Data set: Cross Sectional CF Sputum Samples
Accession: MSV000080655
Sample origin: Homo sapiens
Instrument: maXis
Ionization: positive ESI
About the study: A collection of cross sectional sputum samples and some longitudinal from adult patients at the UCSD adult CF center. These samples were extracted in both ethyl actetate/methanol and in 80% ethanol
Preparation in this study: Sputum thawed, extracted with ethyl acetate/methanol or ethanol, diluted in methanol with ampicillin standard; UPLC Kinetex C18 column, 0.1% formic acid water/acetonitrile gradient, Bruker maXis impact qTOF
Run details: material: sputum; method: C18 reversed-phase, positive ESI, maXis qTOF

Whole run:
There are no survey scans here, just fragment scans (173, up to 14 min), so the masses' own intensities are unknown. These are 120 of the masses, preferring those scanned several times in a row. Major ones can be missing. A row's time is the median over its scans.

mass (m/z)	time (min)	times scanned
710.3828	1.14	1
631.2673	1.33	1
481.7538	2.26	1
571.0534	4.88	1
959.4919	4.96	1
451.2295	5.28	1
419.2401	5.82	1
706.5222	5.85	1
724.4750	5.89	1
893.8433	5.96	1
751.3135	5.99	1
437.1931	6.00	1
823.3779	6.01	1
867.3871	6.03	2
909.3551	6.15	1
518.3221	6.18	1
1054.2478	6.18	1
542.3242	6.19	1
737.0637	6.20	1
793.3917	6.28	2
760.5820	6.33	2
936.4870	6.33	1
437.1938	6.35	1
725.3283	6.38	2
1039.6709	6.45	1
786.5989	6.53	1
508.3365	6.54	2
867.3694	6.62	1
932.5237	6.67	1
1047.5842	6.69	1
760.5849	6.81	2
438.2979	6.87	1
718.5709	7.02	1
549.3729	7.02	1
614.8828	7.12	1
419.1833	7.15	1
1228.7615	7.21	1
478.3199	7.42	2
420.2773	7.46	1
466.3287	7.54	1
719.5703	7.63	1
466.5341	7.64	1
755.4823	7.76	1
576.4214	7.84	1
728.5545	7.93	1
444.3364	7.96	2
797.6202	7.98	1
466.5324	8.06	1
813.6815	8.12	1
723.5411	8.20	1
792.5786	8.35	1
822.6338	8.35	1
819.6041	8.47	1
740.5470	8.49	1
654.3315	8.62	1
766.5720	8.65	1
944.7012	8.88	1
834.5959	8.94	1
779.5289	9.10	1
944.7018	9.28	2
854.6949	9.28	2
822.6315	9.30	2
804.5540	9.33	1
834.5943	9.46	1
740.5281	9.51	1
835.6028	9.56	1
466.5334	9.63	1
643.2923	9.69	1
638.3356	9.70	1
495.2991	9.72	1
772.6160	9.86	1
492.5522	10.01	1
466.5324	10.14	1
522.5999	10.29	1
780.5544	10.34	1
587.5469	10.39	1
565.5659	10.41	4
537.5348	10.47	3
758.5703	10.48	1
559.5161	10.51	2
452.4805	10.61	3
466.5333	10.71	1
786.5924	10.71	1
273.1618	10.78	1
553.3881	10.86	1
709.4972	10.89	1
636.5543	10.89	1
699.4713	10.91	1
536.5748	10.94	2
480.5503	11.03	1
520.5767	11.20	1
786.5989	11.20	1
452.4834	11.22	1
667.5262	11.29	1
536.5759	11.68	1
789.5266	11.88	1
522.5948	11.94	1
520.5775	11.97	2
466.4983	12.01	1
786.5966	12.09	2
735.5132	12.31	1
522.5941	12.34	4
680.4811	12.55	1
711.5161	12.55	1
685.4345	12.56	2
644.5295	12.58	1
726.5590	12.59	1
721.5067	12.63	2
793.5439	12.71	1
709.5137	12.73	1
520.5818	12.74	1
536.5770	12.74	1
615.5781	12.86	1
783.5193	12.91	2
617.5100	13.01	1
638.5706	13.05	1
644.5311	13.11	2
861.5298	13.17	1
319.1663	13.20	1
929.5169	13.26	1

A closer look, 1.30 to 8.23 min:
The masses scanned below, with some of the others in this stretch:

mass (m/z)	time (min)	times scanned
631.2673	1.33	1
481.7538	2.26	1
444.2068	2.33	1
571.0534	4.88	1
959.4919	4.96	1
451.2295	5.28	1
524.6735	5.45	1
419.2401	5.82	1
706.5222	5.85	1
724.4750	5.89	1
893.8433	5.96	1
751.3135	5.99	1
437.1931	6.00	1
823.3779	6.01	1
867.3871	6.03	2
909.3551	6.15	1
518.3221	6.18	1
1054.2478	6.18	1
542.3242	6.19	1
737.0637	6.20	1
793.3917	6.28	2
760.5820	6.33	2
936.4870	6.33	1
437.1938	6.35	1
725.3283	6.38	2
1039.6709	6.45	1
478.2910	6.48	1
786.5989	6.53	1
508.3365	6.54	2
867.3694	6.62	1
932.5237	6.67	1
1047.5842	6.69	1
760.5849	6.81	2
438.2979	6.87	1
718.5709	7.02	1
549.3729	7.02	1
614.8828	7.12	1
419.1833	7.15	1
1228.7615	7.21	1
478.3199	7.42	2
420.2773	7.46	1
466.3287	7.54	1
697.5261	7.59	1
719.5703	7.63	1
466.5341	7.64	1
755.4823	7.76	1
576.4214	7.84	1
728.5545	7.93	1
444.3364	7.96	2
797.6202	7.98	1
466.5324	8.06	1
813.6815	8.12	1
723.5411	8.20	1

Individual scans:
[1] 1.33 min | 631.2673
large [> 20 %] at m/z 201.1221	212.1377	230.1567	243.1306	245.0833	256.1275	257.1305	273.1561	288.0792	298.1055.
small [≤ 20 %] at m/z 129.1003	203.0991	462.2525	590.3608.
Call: Not annotated.

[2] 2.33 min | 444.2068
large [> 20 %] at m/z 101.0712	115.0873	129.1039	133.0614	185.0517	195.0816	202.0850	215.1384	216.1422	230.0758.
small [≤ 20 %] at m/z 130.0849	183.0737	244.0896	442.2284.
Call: Fragments with one fitting formula: 115.0873 C5H11N2O+, 101.0712 C4H9N2O+.

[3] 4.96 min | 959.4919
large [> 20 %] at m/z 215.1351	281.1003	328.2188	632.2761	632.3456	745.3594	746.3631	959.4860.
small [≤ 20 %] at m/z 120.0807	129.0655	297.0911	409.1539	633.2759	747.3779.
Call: Fragments with one fitting formula: 129.0655 C5H9N2O2+, 120.0807 C8H10N+. Possible markers: 120.0807 (phenylalanine immonium).

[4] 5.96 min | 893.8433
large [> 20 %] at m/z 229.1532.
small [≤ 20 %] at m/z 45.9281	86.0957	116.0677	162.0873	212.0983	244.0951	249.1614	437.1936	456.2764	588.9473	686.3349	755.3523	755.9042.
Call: Fragments with one fitting formula: 86.0957 C5H12N+.

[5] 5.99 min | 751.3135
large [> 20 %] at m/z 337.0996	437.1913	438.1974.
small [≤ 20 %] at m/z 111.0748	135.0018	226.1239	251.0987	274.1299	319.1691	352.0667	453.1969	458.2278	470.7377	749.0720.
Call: No confident match or formula.

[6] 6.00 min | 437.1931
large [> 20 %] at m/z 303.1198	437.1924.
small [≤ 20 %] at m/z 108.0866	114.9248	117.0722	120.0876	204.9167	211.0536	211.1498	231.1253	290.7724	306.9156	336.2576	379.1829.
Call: Tentative composition C24H30NaO6+. This scan alone may not settle the call.

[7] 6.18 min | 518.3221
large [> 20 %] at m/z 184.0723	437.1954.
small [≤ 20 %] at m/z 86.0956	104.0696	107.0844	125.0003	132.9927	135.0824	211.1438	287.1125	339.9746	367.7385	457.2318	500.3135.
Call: Tentative composition C26H49NO7P+. Likely class: Glycerophospholipids.
Peak formulas, by exact mass: 500.3135 = C26H47NO6P+; 125.0003 = C2H6O4P+; 107.0844 = C8H11+; 104.0696 = C4H10NO2+; 86.0956 = C5H12N+

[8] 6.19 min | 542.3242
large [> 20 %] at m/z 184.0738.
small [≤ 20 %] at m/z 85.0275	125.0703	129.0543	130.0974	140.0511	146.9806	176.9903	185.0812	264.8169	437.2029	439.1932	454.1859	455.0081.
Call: A weak lead: LPC 20:5, C28H48NO7P, [M+H]+.
Peak formulas, by exact mass: 185.0812 = C9H13O4+; 129.0543 = C6H9O3+; 85.0275 = C4H5O2+

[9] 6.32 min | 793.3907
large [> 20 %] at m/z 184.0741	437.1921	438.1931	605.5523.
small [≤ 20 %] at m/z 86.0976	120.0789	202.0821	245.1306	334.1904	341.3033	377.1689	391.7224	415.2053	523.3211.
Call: Unknown.

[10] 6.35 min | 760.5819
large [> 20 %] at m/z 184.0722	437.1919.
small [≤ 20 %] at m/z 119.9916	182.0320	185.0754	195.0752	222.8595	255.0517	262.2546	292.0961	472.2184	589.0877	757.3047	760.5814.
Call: Fragments are those of a phosphatidylcholine. Mass fits PC 34:1, C42H82NO8P, as [M+H]+. Only the total of carbons and double bonds is known.
Peak formulas, by exact mass: 760.5814 = C42H83NO8P+ precursor; 262.2546 = C18H32N+; 119.9916 = C2H2NO5+

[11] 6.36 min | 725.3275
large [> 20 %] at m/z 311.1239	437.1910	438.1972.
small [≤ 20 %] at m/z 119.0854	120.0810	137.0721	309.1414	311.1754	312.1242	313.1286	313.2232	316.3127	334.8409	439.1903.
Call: Fragments with one fitting formula: 120.0810 C8H10N+, 119.0854 C9H11+.

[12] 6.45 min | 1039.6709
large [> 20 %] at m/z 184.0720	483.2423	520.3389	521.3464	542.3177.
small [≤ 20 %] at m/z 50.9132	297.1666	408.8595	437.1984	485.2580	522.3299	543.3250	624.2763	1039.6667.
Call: Tentative composition C52H101N2O14P2+. Another ion of the same compound would help confirm this. Some main peaks are unassigned, so the spectrum may be mixed.

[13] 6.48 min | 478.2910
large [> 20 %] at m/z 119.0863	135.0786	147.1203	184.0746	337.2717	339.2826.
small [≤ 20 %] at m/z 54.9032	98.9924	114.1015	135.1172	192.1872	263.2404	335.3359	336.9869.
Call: Tentative composition C23H45NO7P+.

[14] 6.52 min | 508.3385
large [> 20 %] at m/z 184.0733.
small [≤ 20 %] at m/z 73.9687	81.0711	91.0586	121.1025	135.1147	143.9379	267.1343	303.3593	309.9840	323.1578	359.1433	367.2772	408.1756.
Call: Tentative composition C25H51NO7P+. Likely class: Glycerophospholipids.
Peak formulas, by exact mass: 267.1343 = C11H24O5P+

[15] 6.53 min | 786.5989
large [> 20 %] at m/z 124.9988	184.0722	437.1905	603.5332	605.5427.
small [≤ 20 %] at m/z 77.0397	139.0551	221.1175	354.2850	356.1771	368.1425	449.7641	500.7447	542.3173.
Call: Fragments are those of a phosphatidylcholine. Mass fits PC 36:2, C44H84NO8P, as [M+H]+. Only the total of carbons and double bonds is known.
Peak formulas, by exact mass: 603.5332 = C39H71O4+; 221.1175 = C13H17O3+; 139.0551 = C11H7+; 124.9988 = C2H6O4P+

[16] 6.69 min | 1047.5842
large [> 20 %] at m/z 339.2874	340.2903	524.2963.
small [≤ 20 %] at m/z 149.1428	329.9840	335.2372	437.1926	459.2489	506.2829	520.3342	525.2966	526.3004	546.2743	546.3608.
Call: Tentative composition C48H93N2O18P2+.
Peak formulas, by exact mass: 339.2874 = C21H39O3+

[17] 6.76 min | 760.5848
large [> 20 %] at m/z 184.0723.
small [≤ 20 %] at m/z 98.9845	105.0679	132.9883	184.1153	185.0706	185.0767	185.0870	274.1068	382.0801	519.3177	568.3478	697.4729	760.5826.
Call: Likely the lipid PC 34:1 (C42H82NO8P, [M+H]+).
Peak formulas, by exact mass: 760.5826 = C42H83NO8P+ precursor; 98.9845 = H4O4P+

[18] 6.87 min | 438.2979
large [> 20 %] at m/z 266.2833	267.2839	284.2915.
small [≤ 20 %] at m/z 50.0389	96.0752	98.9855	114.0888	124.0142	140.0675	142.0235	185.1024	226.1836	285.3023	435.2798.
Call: Likely the lipid LPE O-16:1 (C21H44NO6P, [M+H]+).
Peak formulas, by exact mass: 266.2833 = C18H36N+

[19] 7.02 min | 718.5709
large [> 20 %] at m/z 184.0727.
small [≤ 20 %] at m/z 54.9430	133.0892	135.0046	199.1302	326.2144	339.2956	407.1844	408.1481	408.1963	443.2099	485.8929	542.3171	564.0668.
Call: Level 3: PC O-32:1 | C40H80NO7P | [M+H]+. Only the total of carbons and double bonds is known.
Peak formulas, by exact mass: 133.0892 = C9H11N+•

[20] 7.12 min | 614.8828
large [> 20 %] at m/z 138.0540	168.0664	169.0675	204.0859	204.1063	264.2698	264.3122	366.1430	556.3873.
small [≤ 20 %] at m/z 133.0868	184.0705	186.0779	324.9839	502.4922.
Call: Fragments with one fitting formula: 133.0868 C6H13O3+.

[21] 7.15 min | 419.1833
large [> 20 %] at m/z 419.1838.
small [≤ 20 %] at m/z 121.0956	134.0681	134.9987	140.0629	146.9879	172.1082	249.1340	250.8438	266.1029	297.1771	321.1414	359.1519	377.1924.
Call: Tentative composition C24H28NaO5+. Another ion of the same compound would help confirm this.

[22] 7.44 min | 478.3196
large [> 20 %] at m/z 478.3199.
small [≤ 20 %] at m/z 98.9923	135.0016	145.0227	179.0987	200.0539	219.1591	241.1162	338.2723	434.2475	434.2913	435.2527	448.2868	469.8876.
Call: Tentative composition C33H40N3+. This scan alone may not settle the call. Some main peaks are unassigned, so the spectrum may be mixed.

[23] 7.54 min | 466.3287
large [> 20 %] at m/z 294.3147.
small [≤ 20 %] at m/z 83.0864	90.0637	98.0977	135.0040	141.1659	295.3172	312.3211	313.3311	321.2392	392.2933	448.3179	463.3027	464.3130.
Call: Likely the lipid LPE O-18:1 (C23H48NO6P, [M+H]+).
Peak formulas, by exact mass: 448.3179 = C23H47NO5P+; 392.2933 = C20H43NO4P+; 294.3147 = C20H40N+; 83.0864 = C6H11+

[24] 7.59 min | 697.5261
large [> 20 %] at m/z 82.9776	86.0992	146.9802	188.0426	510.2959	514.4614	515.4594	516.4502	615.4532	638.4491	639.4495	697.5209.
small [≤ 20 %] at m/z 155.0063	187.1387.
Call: C37H75N2NaO6P+; most likely C37H75N2O6P as [M+Na]+. No structure assigned.
Peak formulas, by exact mass: 697.5209 = C37H75N2NaO6P+ precursor; 638.4491 = C34H66NNaO6P+

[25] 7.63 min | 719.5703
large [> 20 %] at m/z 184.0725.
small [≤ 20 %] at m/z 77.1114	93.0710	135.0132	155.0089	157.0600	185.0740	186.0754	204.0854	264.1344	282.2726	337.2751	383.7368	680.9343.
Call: Tentative composition C39H80N2O7P+.
Peak formulas, by exact mass: 264.1344 = C11H23NO4P+; 157.0600 = C6H9N2O3+; 155.0089 = C5H3N2O4+; 93.0710 = C7H9+

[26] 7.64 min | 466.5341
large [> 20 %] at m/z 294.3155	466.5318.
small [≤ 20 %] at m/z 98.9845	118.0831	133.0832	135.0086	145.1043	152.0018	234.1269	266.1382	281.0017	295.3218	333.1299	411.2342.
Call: Tentative composition C32H68N+. Some main peaks are unassigned, so the spectrum may be mixed.

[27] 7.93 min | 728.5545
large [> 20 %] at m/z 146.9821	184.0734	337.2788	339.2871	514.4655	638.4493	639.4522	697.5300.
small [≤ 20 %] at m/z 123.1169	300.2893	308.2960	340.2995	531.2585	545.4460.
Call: Tentative composition C41H79NO7P+. This scan alone may not settle the call.

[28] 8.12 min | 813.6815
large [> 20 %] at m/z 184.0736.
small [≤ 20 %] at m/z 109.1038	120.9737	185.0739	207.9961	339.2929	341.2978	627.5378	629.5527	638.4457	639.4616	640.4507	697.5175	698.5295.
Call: Likely the lipid SM 42:2;O2 (C47H93N2O6P, [M+H]+).

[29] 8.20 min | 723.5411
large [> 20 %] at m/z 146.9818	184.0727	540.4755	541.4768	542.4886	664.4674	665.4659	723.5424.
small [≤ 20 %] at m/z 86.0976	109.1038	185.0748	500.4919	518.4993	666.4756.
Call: Tentative composition C39H77N2NaO6P+.
Peak formulas, by exact mass: 723.5424 = C39H77N2NaO6P+ precursor; 665.4659 = C35H67N2NaO6P+; 664.4674 = C36H68NNaO6P+; 146.9818 = C2H5NaO4P+

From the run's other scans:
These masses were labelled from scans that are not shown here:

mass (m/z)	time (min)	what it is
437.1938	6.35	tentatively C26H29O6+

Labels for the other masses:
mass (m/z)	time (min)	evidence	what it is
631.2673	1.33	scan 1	no label
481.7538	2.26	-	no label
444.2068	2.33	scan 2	no label
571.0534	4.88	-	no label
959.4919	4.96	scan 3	no label
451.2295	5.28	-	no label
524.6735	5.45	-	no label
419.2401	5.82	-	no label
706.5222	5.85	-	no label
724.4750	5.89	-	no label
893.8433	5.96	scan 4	no label
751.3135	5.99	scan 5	no label
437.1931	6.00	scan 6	tentatively C24H30NaO6+
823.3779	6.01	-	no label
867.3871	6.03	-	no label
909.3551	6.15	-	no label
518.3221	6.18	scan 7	tentatively C26H49NO7P+
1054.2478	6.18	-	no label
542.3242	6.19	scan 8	tentatively LPC 20:5, C28H48NO7P [M+H]+
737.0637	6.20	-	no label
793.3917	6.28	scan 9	no label
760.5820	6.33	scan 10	PC 34:1, C42H82NO8P [M+H]+
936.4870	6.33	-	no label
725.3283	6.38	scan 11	no label
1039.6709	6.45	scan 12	tentatively C52H101N2O14P2+ (the spectrum may be mixed)
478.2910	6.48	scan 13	tentatively C23H45NO7P+
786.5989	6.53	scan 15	PC 36:2, C44H84NO8P [M+H]+
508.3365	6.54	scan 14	tentatively C25H51NO7P+
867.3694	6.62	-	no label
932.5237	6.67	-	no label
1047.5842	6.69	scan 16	tentatively C48H93N2O18P2+
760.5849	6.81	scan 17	likely PC 34:1, C42H82NO8P [M+H]+
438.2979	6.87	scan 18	likely LPE O-16:1, C21H44NO6P [M+H]+
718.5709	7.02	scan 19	PC O-32:1, C40H80NO7P [M+H]+
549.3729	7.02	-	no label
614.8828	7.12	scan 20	no label
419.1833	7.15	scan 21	tentatively C24H28NaO5+
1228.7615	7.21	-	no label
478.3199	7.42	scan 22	tentatively C33H40N3+ (the spectrum may be mixed)
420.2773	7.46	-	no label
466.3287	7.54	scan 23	likely LPE O-18:1, C23H48NO6P [M+H]+
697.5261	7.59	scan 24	probably C37H75N2O6P [M+Na]+
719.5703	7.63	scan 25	tentatively C39H80N2O7P+
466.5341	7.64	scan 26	tentatively C32H68N+ (the spectrum may be mixed)
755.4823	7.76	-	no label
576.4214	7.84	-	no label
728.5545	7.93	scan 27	tentatively C41H79NO7P+
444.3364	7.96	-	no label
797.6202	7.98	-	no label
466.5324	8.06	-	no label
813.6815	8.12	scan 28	likely SM 42:2;O2, C47H93N2O6P [M+H]+
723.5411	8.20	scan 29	tentatively C39H77N2NaO6P+